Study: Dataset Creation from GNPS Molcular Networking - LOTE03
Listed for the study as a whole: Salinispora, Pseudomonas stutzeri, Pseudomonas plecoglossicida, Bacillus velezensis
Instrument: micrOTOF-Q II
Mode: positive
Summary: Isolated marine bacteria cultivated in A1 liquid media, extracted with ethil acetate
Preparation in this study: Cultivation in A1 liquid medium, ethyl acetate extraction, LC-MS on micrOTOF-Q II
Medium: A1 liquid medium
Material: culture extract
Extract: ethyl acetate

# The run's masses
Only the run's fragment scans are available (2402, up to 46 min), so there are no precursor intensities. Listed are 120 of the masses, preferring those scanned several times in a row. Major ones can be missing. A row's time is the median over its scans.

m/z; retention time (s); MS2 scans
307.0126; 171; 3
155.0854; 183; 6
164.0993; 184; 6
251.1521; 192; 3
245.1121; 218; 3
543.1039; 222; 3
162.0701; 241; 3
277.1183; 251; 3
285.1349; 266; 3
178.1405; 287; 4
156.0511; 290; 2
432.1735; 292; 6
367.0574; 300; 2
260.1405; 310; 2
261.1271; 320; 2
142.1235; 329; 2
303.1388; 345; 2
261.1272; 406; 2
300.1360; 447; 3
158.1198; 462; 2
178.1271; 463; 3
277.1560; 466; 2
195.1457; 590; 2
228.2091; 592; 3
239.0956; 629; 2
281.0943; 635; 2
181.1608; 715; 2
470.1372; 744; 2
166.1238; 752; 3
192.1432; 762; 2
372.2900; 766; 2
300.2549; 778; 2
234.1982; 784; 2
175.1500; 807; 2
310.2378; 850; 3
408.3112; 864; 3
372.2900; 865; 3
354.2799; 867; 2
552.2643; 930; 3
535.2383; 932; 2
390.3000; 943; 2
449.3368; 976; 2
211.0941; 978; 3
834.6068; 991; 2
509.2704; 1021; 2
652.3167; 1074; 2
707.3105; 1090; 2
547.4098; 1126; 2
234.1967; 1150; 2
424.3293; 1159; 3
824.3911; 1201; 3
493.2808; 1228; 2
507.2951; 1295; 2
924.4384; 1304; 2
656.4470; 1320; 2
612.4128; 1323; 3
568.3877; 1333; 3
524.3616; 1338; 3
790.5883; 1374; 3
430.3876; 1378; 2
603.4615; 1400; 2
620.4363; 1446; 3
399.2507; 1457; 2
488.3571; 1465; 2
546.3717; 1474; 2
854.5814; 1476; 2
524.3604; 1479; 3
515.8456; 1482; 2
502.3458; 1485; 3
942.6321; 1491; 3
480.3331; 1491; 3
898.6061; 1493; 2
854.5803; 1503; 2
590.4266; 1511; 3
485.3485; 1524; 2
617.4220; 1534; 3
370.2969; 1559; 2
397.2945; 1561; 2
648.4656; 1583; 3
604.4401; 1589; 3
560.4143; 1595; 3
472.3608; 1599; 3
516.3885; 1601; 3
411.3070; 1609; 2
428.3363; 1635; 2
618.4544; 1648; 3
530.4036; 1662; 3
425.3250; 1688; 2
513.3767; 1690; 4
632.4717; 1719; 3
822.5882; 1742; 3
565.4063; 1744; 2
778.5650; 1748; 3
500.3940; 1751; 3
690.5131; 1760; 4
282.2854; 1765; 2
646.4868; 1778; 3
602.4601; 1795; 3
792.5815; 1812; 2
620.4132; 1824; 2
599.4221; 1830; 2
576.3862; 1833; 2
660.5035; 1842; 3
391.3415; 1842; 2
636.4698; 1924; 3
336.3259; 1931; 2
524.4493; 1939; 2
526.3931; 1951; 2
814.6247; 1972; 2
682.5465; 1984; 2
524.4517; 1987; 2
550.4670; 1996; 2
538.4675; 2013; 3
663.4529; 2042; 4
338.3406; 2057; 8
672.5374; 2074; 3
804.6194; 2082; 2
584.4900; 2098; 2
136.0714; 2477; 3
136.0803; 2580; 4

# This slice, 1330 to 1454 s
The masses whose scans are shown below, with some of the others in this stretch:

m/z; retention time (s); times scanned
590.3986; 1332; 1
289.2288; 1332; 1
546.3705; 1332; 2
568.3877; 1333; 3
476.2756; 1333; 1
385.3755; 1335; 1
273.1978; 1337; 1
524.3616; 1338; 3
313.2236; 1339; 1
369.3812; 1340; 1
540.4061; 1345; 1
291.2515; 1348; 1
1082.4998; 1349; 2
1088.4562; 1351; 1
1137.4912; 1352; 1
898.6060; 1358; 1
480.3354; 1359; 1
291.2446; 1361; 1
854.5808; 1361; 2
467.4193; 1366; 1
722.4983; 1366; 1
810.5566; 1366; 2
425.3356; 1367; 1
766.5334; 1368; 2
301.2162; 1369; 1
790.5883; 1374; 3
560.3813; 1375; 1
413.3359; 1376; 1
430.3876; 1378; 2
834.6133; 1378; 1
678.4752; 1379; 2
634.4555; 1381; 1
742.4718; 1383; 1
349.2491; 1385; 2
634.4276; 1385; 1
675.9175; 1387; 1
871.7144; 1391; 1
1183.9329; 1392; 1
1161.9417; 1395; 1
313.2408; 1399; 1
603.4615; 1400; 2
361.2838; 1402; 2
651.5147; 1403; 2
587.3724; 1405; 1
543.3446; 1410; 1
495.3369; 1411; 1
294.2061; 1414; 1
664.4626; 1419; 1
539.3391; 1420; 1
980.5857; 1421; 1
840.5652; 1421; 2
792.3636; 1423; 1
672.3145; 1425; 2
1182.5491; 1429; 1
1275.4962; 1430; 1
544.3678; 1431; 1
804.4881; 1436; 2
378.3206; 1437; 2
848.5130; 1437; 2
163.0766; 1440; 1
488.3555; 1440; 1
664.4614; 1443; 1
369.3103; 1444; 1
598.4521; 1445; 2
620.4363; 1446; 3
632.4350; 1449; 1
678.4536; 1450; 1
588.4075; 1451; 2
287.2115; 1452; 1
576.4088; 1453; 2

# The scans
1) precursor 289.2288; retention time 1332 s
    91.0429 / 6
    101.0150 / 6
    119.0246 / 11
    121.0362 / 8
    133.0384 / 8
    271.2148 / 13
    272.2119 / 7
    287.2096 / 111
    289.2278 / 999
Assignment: Formula only (level 4): ion C18H29N2O+; adduct uncertain.

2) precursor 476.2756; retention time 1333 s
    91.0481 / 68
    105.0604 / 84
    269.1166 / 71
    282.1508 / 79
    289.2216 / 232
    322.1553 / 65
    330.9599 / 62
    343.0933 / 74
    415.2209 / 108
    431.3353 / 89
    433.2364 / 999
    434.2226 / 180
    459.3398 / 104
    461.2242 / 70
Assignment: Likely the lipid LPE 16:0 (C21H44NO7P, [M+Na]+). Confidence 0.83.

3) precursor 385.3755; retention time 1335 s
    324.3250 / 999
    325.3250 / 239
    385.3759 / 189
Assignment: Tentative composition C23H49N2O2+. A better scan would help confirm this. Confidence 0.63.
Candidates for C23H48N2O2 [M+H]+, with the chance of each: N,N-dimethyl-3-(octadecanoylamino)propan-1-amine oxide, CCCCCCCCCCCCCCCCCC(=O)NCCC[N+](C)(C)[O-]: 0.26 | none of these: 0.74

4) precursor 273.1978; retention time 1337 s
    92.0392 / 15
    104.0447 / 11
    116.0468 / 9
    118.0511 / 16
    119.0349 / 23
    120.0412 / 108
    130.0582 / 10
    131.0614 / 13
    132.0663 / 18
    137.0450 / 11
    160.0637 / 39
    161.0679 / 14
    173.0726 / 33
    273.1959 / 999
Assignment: Composition C17H25N2O+; not identified further.

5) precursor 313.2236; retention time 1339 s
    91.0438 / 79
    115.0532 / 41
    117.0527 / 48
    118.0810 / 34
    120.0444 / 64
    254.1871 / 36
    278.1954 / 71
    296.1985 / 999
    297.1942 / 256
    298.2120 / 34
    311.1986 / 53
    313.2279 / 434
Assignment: Mass differences fit NH3 to 296.1985. Candidate ion formulas, none certain: C15H29N4O3+ 0.77. If right, neutral C15H28N4O3, [M+H]+.

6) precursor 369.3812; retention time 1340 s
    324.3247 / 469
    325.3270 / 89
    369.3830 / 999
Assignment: Mass differences fit C2H7N to 324.3247. [M+H]+ of C23H48N2O; probably Stearamidopropyl dimethylamine, CCCCCCCCCCCCCCCCCC(=O)NCCCN(C)C or a near isomer. Confidence 0.80. Class: Fatty Acyls.

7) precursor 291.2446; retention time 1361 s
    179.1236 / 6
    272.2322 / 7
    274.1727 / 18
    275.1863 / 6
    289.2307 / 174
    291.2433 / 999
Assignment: Candidate ion formulas, none certain: C18H31N2O+ 0.33.

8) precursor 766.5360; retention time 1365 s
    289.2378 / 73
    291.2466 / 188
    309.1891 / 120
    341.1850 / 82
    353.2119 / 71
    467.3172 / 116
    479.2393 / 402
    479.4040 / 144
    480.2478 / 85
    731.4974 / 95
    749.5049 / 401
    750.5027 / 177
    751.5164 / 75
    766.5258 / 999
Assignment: Mass differences fit NH3 to 749.5049, H2O + NH3 to 731.4974.

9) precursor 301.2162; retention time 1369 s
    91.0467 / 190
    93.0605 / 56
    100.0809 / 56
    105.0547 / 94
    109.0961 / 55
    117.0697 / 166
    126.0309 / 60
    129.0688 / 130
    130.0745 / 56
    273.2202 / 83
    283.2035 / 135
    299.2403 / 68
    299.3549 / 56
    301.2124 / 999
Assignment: Mass differences fit H2O to 283.2035, CO to 273.2202.

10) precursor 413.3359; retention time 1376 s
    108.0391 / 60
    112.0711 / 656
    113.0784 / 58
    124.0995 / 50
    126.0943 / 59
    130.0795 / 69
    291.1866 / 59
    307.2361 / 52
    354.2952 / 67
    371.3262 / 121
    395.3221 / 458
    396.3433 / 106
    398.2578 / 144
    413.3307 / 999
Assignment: Mass differences fit H2O to 395.3221, C2H2O to 371.3262.

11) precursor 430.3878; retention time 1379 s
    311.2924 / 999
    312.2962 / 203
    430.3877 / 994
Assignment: [M]+ of C25H52NO4; a weak lead is bis(2-hydroxyethyl)-methyl-(2-octadecanoyloxyethyl)azanium, CCCCCCCCCCCCCCCCCC(=O)OCC[N+](C)(CCO)CCO or something close to it. Confidence 0.62.

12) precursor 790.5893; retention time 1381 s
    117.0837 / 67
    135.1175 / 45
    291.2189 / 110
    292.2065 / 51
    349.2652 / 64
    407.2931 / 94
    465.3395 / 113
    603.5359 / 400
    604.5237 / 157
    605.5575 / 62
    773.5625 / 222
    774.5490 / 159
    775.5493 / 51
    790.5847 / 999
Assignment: Mass differences fit NH3 to 773.5625. By mass alone: 135.1175 C10H15+.

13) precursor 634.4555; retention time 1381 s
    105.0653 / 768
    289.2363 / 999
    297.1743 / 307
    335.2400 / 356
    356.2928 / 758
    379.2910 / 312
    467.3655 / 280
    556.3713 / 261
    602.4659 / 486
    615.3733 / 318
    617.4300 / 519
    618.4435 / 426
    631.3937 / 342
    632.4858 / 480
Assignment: Mass differences fit NH3 to 617.4300.

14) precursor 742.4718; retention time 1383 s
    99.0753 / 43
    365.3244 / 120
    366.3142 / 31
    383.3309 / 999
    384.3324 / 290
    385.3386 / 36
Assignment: Likely formula C39H64O12 ([M+NH4]+, ion C39H68NO12+). Confidence 0.83. Class: Steroids and steroid derivatives.
Candidates for C39H64O12 [M+NH4]+, with the chance of each: 1-Hydroxyvitamin D3 cellobioside, C=C1C(=CC=C2CCCC3(C)C2CCC3C(C)CCCC(C)C)CC(OC2OC(CO)C(OC3OC(CO)C(O)C(O)C3O)C(O)C2O)CC1O: 0.24 | none of these: 0.76

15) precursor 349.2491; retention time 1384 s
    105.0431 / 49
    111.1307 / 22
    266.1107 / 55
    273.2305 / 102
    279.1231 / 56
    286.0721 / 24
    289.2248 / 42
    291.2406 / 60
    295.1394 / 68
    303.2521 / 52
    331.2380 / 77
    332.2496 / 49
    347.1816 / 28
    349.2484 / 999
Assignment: Mass differences fit H2O to 331.2380, C2H4O2 to 289.2248.

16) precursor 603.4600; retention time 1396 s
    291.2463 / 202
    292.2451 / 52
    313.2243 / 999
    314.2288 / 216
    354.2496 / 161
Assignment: Tentative composition C36H60N4NaO2+. Confidence 0.63.

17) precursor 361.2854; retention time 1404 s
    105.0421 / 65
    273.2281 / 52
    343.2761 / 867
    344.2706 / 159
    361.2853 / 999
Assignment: Mass differences fit H2O to 343.2761. Candidate ion formulas, none certain: C22H37N2O2+ 0.80. If right, neutral C22H36N2O2, [M+H]+.

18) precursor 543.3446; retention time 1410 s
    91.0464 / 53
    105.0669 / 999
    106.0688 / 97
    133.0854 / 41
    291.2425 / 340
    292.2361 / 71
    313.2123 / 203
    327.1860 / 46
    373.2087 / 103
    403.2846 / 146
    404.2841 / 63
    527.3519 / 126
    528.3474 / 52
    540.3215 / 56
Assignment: Candidate ion formulas, none certain: C31H47N2O6+ 0.09.

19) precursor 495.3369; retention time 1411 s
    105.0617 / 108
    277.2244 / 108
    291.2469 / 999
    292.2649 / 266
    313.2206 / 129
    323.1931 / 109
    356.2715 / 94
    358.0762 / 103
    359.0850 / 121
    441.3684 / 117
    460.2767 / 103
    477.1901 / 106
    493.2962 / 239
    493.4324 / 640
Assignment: No confident match or formula.

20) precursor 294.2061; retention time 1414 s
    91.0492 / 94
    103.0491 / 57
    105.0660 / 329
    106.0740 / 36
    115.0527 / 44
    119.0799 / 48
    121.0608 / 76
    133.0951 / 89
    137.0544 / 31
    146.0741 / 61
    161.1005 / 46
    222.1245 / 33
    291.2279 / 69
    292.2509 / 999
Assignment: Tentative composition C17H28NO3+. A better scan would help confirm this. Some main peaks are unassigned, so the spectrum may be mixed.

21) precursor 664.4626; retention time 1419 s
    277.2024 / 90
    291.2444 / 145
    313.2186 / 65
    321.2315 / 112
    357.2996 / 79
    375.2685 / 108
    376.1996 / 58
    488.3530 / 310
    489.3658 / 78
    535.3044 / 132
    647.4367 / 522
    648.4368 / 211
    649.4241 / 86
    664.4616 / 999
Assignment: Mass differences fit NH3 to 647.4367. Composition C34H66NO11+; not identified further. A better scan would help confirm this. Confidence 0.91.

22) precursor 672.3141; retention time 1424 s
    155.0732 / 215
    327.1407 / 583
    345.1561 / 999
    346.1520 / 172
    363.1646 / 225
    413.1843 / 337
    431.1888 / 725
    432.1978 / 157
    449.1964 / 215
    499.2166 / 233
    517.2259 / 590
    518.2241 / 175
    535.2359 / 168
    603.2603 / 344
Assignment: Candidate ion formulas, none certain: C32H51NO12P+ 0.17.

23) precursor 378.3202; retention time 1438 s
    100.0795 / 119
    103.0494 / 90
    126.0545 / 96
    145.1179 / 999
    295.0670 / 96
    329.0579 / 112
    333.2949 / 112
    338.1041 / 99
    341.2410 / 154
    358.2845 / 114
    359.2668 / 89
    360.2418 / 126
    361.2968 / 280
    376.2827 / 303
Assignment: Mass differences fit CH3NO to 333.2949.

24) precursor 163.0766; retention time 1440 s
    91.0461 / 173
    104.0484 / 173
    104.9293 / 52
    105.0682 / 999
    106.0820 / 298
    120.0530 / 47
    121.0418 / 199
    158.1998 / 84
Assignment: [M+H]+ of C10H10O2; best candidate, uncertain: Safrole, C=CCc1ccc2c(c1)OCO2. Confidence 0.52.

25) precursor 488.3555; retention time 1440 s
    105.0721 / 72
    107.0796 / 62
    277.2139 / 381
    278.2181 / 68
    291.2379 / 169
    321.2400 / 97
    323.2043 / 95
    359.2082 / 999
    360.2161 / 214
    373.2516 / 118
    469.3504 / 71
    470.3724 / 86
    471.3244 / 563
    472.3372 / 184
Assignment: Mass differences fit NH3 to 471.3244. [M+NH4]+ of C26H46O7; best candidate, uncertain: CC(C)(C)CC(C)(C)c1ccc(OCCOCCOCCOCCOCCOCCO)cc1. Confidence 0.68.
Candidates for C26H46O7 [M+NH4]+, with the chance of each: CC(C)(C)CC(C)(C)c1ccc(OCCOCCOCCOCCOCCOCCO)cc1: 0.68 | none of these: 0.32

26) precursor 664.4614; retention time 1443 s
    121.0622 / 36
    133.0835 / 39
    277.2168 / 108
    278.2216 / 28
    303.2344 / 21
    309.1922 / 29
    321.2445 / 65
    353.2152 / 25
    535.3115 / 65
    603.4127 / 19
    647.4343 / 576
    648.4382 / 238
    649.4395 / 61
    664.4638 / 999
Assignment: Composition C34H66NO11+; not identified further. Confidence 0.97. Class: Benzene and substituted derivatives.

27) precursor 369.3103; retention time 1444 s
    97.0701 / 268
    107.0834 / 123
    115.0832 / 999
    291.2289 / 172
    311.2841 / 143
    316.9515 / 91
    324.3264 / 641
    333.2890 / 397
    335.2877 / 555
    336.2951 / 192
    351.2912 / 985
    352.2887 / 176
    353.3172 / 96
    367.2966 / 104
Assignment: Mass differences fit 2 H2O to 333.2890.

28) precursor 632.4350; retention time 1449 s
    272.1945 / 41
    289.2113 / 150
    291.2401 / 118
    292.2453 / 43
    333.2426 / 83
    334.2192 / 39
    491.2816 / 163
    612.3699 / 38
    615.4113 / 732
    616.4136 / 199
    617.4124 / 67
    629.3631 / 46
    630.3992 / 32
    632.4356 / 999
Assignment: Mass differences fit NH3 to 615.4113. Candidate ion formulas, none certain: C32H62N3O7S+ 0.12.

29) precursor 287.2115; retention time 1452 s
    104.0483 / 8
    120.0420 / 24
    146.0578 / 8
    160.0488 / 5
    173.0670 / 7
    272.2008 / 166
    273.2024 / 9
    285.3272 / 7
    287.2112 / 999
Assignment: Candidate ion formulas, none certain: C18H27N2O+ 0.36.

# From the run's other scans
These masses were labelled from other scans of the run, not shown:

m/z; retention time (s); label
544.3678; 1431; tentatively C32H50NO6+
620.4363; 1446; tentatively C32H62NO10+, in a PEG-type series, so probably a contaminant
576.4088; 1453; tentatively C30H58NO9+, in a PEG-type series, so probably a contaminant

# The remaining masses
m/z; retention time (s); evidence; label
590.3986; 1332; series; probably an ethoxylated polymer, in a series with steps of C2H4O
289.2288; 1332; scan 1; C18H29N2O+
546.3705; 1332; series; probably an ethoxylated polymer, in a series with steps of C2H4O
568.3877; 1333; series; probably an ethoxylated polymer, in a series with steps of C2H4O
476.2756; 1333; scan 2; likely LPE 16:0, C21H44NO7P [M+Na]+
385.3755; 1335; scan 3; tentatively C23H49N2O2+
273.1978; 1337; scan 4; probably C17H25N2O+
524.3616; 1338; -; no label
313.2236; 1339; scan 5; no label
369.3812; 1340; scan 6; likely Stearamidopropyl dimethylamine or an isomer, C23H48N2O [M+H]+, usually a lab contaminant
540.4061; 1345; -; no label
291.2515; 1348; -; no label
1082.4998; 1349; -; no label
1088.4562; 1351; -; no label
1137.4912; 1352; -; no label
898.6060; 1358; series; probably an ethoxylated polymer, in a series with steps of C2H4O
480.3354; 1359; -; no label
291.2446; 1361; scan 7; no label
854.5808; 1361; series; probably an ethoxylated polymer, in a series with steps of C2H4O
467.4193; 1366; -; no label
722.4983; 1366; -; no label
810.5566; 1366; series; probably an ethoxylated polymer, in a series with steps of C2H4O
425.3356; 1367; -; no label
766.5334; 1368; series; probably an ethoxylated polymer, in a series with steps of C2H4O
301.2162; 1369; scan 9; no label
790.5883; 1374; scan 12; no label
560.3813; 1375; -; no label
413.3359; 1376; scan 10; no label
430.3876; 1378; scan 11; tentatively bis(2-hydroxyethyl)-methyl-(2-octadecanoyloxyethyl)azanium or an isomer, C25H52NO4 [M]+, usually a lab contaminant
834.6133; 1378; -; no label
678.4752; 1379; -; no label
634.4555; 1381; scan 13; no label
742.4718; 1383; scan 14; probably C39H64O12 [M+NH4]+
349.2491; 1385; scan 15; no label
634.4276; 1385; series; probably an ethoxylated polymer, in a series with steps of C2H4O
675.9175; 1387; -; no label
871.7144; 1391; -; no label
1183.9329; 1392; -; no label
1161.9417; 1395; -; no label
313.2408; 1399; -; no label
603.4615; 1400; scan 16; tentatively C36H60N4NaO2+
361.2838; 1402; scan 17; no label
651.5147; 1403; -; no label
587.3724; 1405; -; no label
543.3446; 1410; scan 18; no label
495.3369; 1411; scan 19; no label
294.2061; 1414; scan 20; tentatively C17H28NO3+ (the spectrum may be mixed)
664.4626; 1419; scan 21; probably C34H66NO11+
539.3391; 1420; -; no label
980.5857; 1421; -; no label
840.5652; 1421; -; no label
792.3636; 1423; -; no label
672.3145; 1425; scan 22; no label
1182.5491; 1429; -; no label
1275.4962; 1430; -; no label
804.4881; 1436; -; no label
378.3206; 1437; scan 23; no label
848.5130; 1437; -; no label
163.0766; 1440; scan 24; tentatively Safrole, C10H10O2 [M+H]+
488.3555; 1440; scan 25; tentatively CC(C)(C)CC(C)(C)c1ccc(OCCOCCOCCOCCOCCOCCO)cc1, C26H46O7 [M+NH4]+, usually a lab contaminant
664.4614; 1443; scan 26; C34H66NO11+, in a PEG-type series, so probably a contaminant
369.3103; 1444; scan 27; no label
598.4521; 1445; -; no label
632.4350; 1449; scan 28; no label
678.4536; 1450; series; probably an ethoxylated polymer, in a series with steps of C2H4O
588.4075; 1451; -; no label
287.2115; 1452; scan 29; no label